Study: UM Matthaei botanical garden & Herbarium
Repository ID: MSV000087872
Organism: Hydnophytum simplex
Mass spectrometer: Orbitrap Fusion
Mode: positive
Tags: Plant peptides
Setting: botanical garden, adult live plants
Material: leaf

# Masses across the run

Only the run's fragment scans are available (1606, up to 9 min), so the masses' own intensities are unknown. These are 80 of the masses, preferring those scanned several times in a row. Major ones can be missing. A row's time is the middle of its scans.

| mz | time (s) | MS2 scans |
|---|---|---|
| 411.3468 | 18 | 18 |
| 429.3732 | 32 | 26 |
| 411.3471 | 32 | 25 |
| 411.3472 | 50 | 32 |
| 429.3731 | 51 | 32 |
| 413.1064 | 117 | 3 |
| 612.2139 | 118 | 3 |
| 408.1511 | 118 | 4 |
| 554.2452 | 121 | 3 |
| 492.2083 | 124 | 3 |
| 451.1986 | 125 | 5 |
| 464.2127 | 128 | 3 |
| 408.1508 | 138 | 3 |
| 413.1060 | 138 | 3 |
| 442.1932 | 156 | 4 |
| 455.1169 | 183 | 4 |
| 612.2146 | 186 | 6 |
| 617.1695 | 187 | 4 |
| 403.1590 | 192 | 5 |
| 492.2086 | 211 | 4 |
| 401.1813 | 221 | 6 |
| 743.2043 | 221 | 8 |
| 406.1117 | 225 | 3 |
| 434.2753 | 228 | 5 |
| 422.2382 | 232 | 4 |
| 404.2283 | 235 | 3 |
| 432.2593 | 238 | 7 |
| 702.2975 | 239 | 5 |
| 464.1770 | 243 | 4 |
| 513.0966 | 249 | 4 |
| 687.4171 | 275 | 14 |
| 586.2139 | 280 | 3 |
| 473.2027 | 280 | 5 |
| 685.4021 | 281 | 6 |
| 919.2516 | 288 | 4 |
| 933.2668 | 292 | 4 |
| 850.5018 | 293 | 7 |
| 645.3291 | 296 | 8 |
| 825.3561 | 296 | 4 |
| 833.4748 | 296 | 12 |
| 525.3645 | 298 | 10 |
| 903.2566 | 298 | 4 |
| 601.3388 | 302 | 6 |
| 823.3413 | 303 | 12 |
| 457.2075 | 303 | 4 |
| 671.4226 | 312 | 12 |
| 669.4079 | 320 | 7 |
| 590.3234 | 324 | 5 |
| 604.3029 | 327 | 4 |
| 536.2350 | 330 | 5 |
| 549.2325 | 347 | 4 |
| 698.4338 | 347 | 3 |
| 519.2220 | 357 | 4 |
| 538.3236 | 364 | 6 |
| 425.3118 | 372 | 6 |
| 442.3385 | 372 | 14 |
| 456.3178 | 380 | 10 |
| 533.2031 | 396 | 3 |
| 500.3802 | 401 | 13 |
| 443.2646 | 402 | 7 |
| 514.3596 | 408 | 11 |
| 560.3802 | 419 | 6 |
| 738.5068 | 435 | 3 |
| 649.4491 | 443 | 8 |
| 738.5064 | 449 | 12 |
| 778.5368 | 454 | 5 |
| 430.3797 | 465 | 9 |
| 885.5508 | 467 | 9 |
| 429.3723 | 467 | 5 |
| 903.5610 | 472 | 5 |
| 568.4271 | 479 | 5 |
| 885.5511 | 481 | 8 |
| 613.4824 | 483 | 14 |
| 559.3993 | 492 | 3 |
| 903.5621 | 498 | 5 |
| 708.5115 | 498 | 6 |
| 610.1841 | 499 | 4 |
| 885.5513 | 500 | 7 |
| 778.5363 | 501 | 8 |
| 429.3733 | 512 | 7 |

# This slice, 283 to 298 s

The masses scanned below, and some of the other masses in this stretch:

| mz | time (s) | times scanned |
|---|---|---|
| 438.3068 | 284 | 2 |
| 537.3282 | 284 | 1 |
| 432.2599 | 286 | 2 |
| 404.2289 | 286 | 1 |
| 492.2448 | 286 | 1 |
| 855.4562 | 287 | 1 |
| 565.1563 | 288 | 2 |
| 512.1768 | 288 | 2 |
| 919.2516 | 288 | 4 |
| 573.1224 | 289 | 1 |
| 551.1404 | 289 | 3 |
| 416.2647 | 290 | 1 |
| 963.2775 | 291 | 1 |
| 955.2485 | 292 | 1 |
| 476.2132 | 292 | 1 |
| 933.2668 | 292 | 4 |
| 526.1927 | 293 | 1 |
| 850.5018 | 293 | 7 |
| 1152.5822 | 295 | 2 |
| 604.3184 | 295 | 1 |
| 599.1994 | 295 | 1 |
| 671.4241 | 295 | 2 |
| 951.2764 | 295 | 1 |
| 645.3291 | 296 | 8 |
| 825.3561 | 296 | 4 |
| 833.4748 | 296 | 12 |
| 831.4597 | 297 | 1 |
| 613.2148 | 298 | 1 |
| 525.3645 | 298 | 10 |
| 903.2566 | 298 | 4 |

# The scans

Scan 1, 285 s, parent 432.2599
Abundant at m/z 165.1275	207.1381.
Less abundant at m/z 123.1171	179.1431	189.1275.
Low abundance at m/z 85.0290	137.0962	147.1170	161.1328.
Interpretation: Ion C21H38NO8+, likely [M+NH4]+ of C21H34O8; structure open. (p = 0.73).
Annotated peaks: 85.0290: C4H5O2+ | 123.1171: C9H15+ | 137.0962: C9H13O+ | 147.1170: C11H15+ | 161.1328: C12H17+ | 165.1275: C11H17O+ | 179.1431: C12H19O+ | 189.1275: C13H17O+ | 207.1381: C13H19O2+

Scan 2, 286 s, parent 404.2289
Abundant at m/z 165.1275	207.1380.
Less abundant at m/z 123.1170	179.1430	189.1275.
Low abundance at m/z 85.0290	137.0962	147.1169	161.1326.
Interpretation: Ion C19H34NO8+, likely [M+NH4]+ of C19H30O8; structure open. (p = 0.99).
Chance of each structure for C19H30O8 [M+NH4]+: CC(=O)CCC1=C(C)C(=O)C(OC2OC(CO)C(O)C(O)C2O)CC1(C)C: 0.07 | CC(=O)C=CC12OC1(C)CC(OC1OC(CO)C(O)C(O)C1O)CC2(C)C: 0.03 | none of these: 0.90
Annotated peaks: 85.0290: C4H5O2+ | 123.1170: C9H15+ | 137.0962: C9H13O+ | 147.1169: C11H15+ | 161.1326: C12H17+ | 165.1275: C11H17O+ | 179.1430: C12H19O+ | 189.1275: C13H17O+ | 207.1380: C13H19O2+ loss of C6H15NO6

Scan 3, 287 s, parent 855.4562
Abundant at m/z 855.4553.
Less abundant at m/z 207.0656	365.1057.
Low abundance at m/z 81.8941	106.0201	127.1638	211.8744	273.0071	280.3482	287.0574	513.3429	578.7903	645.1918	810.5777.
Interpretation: Ion C38H72NaO19+, likely [M+Na]+ of C38H72O19; structure open. This ion alone may not settle the call. (p = 0.91).
Annotated peaks: 207.0656: C11H11O4+ | 365.1057: C12H22NaO11+ | 855.4553: C38H72NaO19+ (precursor)

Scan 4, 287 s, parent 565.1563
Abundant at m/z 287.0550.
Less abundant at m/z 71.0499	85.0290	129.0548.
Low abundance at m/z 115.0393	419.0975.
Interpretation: [M+H]+ of C26H28O14; a weak lead is CC1OC(OC2C(Oc3c(-c4ccc(O)cc4)oc4cc(O)cc(O)c4c3=O)OCC(O)C2O)C(O)C(O)C1O or something close to it. (p = 0.53). Class: Flavonoids.
Chance of each structure for C26H28O14 [M+H]+: CC1OC(OC2C(Oc3c(-c4ccc(O)cc4)oc4cc(O)cc(O)c4c3=O)OCC(O)C2O)C(O)C(O)C1O: 0.07 | Artabotryside B, CC1OC(OC2C(Oc3c(-c4ccc(O)cc4)oc4cc(O)cc(O)c4c3=O)OC(CO)C2O)C(O)C(O)C1O: 0.04 | none of these: 0.89
Annotated peaks: 71.0499: C4H7O+ | 85.0290: C4H5O2+ | 115.0393: C5H7O3+ | 129.0548: C6H9O3+ | 287.0550: C15H11O6+ | 419.0975: C20H19O10+ loss of C6H10O4

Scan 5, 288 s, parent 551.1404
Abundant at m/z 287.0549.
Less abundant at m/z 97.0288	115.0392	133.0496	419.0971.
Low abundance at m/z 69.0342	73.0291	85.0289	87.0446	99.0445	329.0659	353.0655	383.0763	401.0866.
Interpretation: [M+H]+ of C25H26O14; a weak lead is O=c1c(OC2OC(CO)C(O)C2OC2OCC(O)C(O)C2O)c(-c2ccc(O)cc2)oc2cc(O)cc(O)c12 or something close to it. (p = 0.53). Class: Flavonoids.
Chance of each structure for C25H26O14 [M+H]+: O=c1c(OC2OC(CO)C(O)C2OC2OCC(O)C(O)C2O)c(-c2ccc(O)cc2)oc2cc(O)cc(O)c12: 0.15 | O=c1c(OC2OCC(O)C(O)C2OC2OCC(O)C(O)C2O)c(-c2ccc(O)cc2)oc2cc(O)cc(O)c12: 0.04 | none of these: 0.81
Annotated peaks: 69.0342: C4H5O+ | 73.0291: C3H5O2+ | 85.0289: C4H5O2+ | 87.0446: C4H7O2+ | 97.0288: C5H5O2+ | 99.0445: C5H7O2+ | 115.0392: C5H7O3+ | 133.0496: C5H9O4+ | 287.0549: C15H11O6+ | 329.0659: C17H13O7+ | 353.0655: C19H13O7+ loss of C6H14O7 | 383.0763: C20H15O8+ loss of C5H12O6 | 401.0866: C20H17O9+ loss of C5H10O5 | 419.0971: C20H19O10+ loss of C5H8O4

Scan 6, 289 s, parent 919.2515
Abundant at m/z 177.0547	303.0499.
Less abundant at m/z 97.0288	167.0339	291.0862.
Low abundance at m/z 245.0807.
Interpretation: Ion formula C42H47O23+; adduct and structure open. (p = 1.00). Class: Flavonoids.
Annotated peaks: 97.0288: C5H5O2+ | 167.0339: C8H7O4+ | 177.0547: C10H9O3+ | 245.0807: C14H13O4+ | 291.0862: C15H15O6+ | 303.0499: C15H11O7+

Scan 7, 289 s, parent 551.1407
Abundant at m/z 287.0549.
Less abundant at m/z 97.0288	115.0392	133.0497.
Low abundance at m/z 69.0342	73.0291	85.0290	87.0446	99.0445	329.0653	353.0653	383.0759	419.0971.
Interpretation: [M+H]+ of C25H26O14; a weak lead is O=c1c(OC2OC(CO)C(O)C2OC2OCC(O)C(O)C2O)c(-c2ccc(O)cc2)oc2cc(O)cc(O)c12 or something close to it. (p = 0.53). Class: Flavonoids.
Chance of each structure for C25H26O14 [M+H]+: O=c1c(OC2OC(CO)C(O)C2OC2OCC(O)C(O)C2O)c(-c2ccc(O)cc2)oc2cc(O)cc(O)c12: 0.15 | O=c1c(OC2OCC(O)C(O)C2OC2OCC(O)C(O)C2O)c(-c2ccc(O)cc2)oc2cc(O)cc(O)c12: 0.04 | none of these: 0.81
Annotated peaks: 69.0342: C4H5O+ | 73.0291: C3H5O2+ | 85.0290: C4H5O2+ | 87.0446: C4H7O2+ | 97.0288: C5H5O2+ | 99.0445: C5H7O2+ | 115.0392: C5H7O3+ | 133.0497: C5H9O4+ | 287.0549: C15H11O6+ | 329.0653: C17H13O7+ | 353.0653: C19H13O7+ loss of C6H14O7 | 383.0759: C20H15O8+ loss of C5H12O6 | 419.0971: C20H19O10+ loss of C5H8O4

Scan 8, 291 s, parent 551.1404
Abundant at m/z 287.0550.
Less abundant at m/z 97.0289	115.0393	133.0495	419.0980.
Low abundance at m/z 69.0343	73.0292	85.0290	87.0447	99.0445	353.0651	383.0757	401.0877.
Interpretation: [M+H]+ of C25H26O14; a weak lead is O=c1c(OC2OC(CO)C(O)C2OC2OCC(O)C(O)C2O)c(-c2ccc(O)cc2)oc2cc(O)cc(O)c12 or something close to it. (p = 0.53). Class: Flavonoids.
Chance of each structure for C25H26O14 [M+H]+: O=c1c(OC2OC(CO)C(O)C2OC2OCC(O)C(O)C2O)c(-c2ccc(O)cc2)oc2cc(O)cc(O)c12: 0.15 | O=c1c(OC2OCC(O)C(O)C2OC2OCC(O)C(O)C2O)c(-c2ccc(O)cc2)oc2cc(O)cc(O)c12: 0.04 | none of these: 0.81
Annotated peaks: 69.0343: C4H5O+ | 73.0292: C3H5O2+ | 85.0290: C4H5O2+ | 87.0447: C4H7O2+ | 97.0289: C5H5O2+ | 99.0445: C5H7O2+ | 115.0393: C5H7O3+ | 133.0495: C5H9O4+ | 287.0550: C15H11O6+ | 353.0651: C19H13O7+ loss of C6H14O7 | 383.0757: C20H15O8+ loss of C5H12O6 | 401.0877: C20H17O9+ loss of C5H10O5 | 419.0980: C20H19O10+ loss of C5H8O4

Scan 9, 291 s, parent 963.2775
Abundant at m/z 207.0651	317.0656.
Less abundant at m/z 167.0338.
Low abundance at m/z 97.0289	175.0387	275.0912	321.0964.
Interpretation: Ion formula C44H51O24+; adduct and structure open. (p = 0.99). Class: Flavonoids.
Annotated peaks: 97.0289: C5H5O2+ | 167.0338: C8H7O4+ | 175.0387: C10H7O3+ | 207.0651: C11H11O4+ | 275.0912: C15H15O5+ | 317.0656: C16H13O7+ | 321.0964: C16H17O7+

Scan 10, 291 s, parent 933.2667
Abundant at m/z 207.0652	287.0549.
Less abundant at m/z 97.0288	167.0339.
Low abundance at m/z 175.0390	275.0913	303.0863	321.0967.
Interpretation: Ion formula C43H49O23+; adduct and structure open. (p = 0.98). Class: Flavonoids.
Annotated peaks: 97.0288: C5H5O2+ | 167.0339: C8H7O4+ | 175.0390: C10H7O3+ | 207.0652: C11H11O4+ | 275.0913: C15H15O5+ | 287.0549: C15H11O6+ | 303.0863: C16H15O6+ | 321.0967: C16H17O7+

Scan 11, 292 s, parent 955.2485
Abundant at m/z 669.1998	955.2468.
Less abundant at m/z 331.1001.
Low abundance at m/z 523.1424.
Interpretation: [M+Na]+ of C43H48O23; a weak lead is COc1cc(C=CC(=O)OCC2OC(OC3C(Oc4c(-c5ccc(O)cc5)oc5cc(O)cc(O)c5c4=O)OC(COC4OC(C)C(O)C(O)C4O)C(O)C3O)C(O)C(O)C2O)ccc1O or something close to it. (p = 0.51). Class: Flavonoids.
Chance of each structure for C43H48O23 [M+Na]+: COc1cc(C=CC(=O)OCC2OC(OC3C(Oc4c(-c5ccc(O)cc5)oc5cc(O)cc(O)c5c4=O)OC(COC4OC(C)C(O)C(O)C4O)C(O)C3O)C(O)C(O)C2O)ccc1O: 0.39 | none of these: 0.61
Annotated peaks: 331.1001: C12H20NaO9+ | 955.2468: C43H48NaO23+ (precursor)

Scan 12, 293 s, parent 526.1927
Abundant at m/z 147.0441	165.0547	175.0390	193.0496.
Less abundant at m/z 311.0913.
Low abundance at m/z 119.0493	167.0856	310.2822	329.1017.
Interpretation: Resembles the [M+NH4]+ spectrum of Asperulosidic acid (CC(=O)OCC1=CC(O)C2C(C(=O)O)=COC(OC3OC(CO)C(O)C(O)C3O)C12, m/z 450.1606); the precursor differs by +C6H4. Likely C24H28O12, observed as [M+NH4]+. The formula is firmer than the structure.
Annotated peaks: 119.0493: C8H7O+ | 147.0441: C9H7O2+ | 165.0547: C9H9O3+ | 167.0856: C13H11+ | 175.0390: C10H7O3+ | 193.0496: C10H9O4+ | 329.1017: C18H17O6+ loss of C6H15NO6

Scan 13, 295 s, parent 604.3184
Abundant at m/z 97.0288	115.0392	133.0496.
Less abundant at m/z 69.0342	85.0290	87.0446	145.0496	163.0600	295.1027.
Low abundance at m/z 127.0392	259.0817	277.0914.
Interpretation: Ion C25H50NO15+, likely [M+NH4]+ of C25H46O15; structure open. (p = 0.97). Class: Fatty Acyls.
Annotated peaks: 69.0342: C4H5O+ | 85.0290: C4H5O2+ | 87.0446: C4H7O2+ | 97.0288: C5H5O2+ | 115.0392: C5H7O3+ | 127.0392: C6H7O3+ | 133.0496: C5H9O4+ | 145.0496: C6H9O4+ | 163.0600: C6H11O5+ | 259.0817: C11H15O7+ | 277.0914: C11H17O8+ | 295.1027: C11H19O9+

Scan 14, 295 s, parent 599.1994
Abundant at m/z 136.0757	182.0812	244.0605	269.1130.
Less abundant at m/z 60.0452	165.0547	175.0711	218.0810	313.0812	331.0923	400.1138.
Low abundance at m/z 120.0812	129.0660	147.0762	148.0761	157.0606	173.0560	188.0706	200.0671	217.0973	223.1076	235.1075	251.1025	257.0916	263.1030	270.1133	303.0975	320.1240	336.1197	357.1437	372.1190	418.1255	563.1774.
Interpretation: Fragments with one fitting formula: 173.0560 C6H9N2O4+, 157.0606 C6H9N2O3+, 147.0762 C5H11N2O3+, 129.0660 C5H9N2O2+, 120.0812 C8H10N+, 60.0452 C2H6NO+.

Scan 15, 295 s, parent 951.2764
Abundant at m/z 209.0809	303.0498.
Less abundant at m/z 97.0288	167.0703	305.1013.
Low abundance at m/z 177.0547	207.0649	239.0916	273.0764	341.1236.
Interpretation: Best ion formula, uncertain: C43H51O24+. (p = 0.55). Class: Flavonoids.
Chance of each structure for C43H50O24 [M+H]+: COc1cc(C=CCC(O)C2OC(OC3C(OC4C(Oc5c(-c6ccc(O)c(O)c6)oc6cc(O)cc(O)c6c5=O)OC(CO)C(O)C4O)OC(CO)C(O)C3O)C(O)C(O)C2O)ccc1O: 0.19 | none of these: 0.81
Annotated peaks: 97.0288: C5H5O2+ | 167.0703: C9H11O3+ | 177.0547: C10H9O3+ | 207.0649: C11H11O4+ | 209.0809: C11H13O4+ | 239.0916: C12H15O5+ | 273.0764: C15H13O5+ | 303.0498: C15H11O7+ | 305.1013: C16H17O6+ | 341.1236: C16H21O8+

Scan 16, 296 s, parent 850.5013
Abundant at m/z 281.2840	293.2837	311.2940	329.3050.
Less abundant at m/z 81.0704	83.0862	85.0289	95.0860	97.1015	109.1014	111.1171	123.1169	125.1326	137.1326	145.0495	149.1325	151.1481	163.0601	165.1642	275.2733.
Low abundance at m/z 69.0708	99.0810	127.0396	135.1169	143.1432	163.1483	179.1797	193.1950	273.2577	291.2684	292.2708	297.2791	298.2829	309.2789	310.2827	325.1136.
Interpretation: Ion C38H76NO19+, likely [M+NH4]+ of C38H72O19; structure open. (p = 0.96).
Annotated peaks: 69.0708: C5H9+ | 81.0704: C6H9+ | 83.0862: C6H11+ | 85.0289: C4H5O2+ | 95.0860: C7H11+ | 97.1015: C7H13+ | 99.0810: C6H11O+ | 109.1014: C8H13+ | 111.1171: C8H15+ | 123.1169: C9H15+ | 125.1326: C9H17+ | 127.0396: C6H7O3+ | 135.1169: C10H15+ | 137.1326: C10H17+ | 143.1432: C9H19O+ | 145.0495: C6H9O4+ | 149.1325: C11H17+ | 151.1481: C11H19+ | 163.0601: C6H11O5+ | 163.1483: C12H19+ | 165.1642: C12H21+ | 179.1797: C13H23+ | 193.1950: C14H25+ | 273.2577: C20H33+ | 275.2733: C20H35+ | 281.2840: C19H37O+ | 291.2684: C20H35O+ | 293.2837: C20H37O+ | 297.2791: C19H37O2+ | 309.2789: C20H37O2+ | 311.2940: C20H39O2+ | 325.1136: C12H21O10+ | 329.3050: C20H41O3+

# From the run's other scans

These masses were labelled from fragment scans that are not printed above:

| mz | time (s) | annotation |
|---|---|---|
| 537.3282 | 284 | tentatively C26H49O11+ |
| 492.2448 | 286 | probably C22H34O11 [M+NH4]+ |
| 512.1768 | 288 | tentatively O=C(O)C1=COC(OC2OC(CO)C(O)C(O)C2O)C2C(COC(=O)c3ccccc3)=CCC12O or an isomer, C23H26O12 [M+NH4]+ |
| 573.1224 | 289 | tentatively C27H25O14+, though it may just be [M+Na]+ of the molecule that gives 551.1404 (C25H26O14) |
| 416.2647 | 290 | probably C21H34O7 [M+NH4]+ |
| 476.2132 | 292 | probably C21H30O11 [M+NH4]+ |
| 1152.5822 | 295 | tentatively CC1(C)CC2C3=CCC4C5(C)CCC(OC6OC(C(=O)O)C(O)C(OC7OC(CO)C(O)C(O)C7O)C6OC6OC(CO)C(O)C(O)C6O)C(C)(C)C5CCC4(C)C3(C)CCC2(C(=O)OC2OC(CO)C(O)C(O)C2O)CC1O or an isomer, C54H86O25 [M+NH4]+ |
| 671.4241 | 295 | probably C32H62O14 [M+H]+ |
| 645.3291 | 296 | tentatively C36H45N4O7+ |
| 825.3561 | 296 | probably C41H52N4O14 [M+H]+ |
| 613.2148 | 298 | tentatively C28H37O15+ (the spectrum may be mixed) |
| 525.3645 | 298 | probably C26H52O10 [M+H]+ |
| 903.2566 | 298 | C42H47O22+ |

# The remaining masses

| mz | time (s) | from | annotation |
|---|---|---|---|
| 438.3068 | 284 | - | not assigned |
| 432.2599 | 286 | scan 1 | probably C21H34O8 [M+NH4]+ |
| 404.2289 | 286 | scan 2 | probably C19H30O8 [M+NH4]+ |
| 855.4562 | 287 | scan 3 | probably C38H72O19 [M+Na]+ |
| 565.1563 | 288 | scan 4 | tentatively CC1OC(OC2C(Oc3c(-c4ccc(O)cc4)oc4cc(O)cc(O)c4c3=O)OCC(O)C2O)C(O)C(O)C1O or an isomer, C26H28O14 [M+H]+ |
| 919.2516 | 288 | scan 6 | C42H47O23+ |
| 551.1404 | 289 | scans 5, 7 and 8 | tentatively O=c1c(OC2OC(CO)C(O)C2OC2OCC(O)C(O)C2O)c(-c2ccc(O)cc2)oc2cc(O)cc(O)c12 or an isomer, C25H26O14 [M+H]+ |
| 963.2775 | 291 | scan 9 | C44H51O24+ |
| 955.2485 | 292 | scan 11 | tentatively COc1cc(C=CC(=O)OCC2OC(OC3C(Oc4c(-c5ccc(O)cc5)oc5cc(O)cc(O)c5c4=O)OC(COC4OC(C)C(O)C(O)C4O)C(O)C3O)C(O)C(O)C2O)ccc1O or an isomer, C43H48O23 [M+Na]+ |
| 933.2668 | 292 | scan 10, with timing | probably [M+H]+ of the molecule that gives 955.2485 (C43H48O23) |
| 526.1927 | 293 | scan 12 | probably C24H28O12 [M+NH4]+ |
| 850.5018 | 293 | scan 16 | probably C38H72O19 [M+NH4]+ |
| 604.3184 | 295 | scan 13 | probably C25H46O15 [M+NH4]+ |
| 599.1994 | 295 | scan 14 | not assigned |
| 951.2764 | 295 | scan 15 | tentatively C43H51O24+ |
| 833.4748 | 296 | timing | probably [M+H]+ of the molecule that gives 850.5018 (C38H72O19) |
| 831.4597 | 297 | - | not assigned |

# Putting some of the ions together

- At 292 s, 2 masses probably come from one molecule, tentatively COc1cc(C=CC(=O)OCC2OC(OC3C(Oc4c(-c5ccc(O)cc5)oc5cc(O)cc(O)c5c4=O)OC(COC4OC(C)C(O)C(O)C4O)C(O)C3O)C(O)C(O)C2O)ccc1O or an isomer (C43H48O23): 955.2485 [M+Na]+ and 933.2668 [M+H]+.
- At 293 s, 2 masses probably come from one molecule, C38H72O19: 850.5018 [M+NH4]+ and 833.4748 [M+H]+.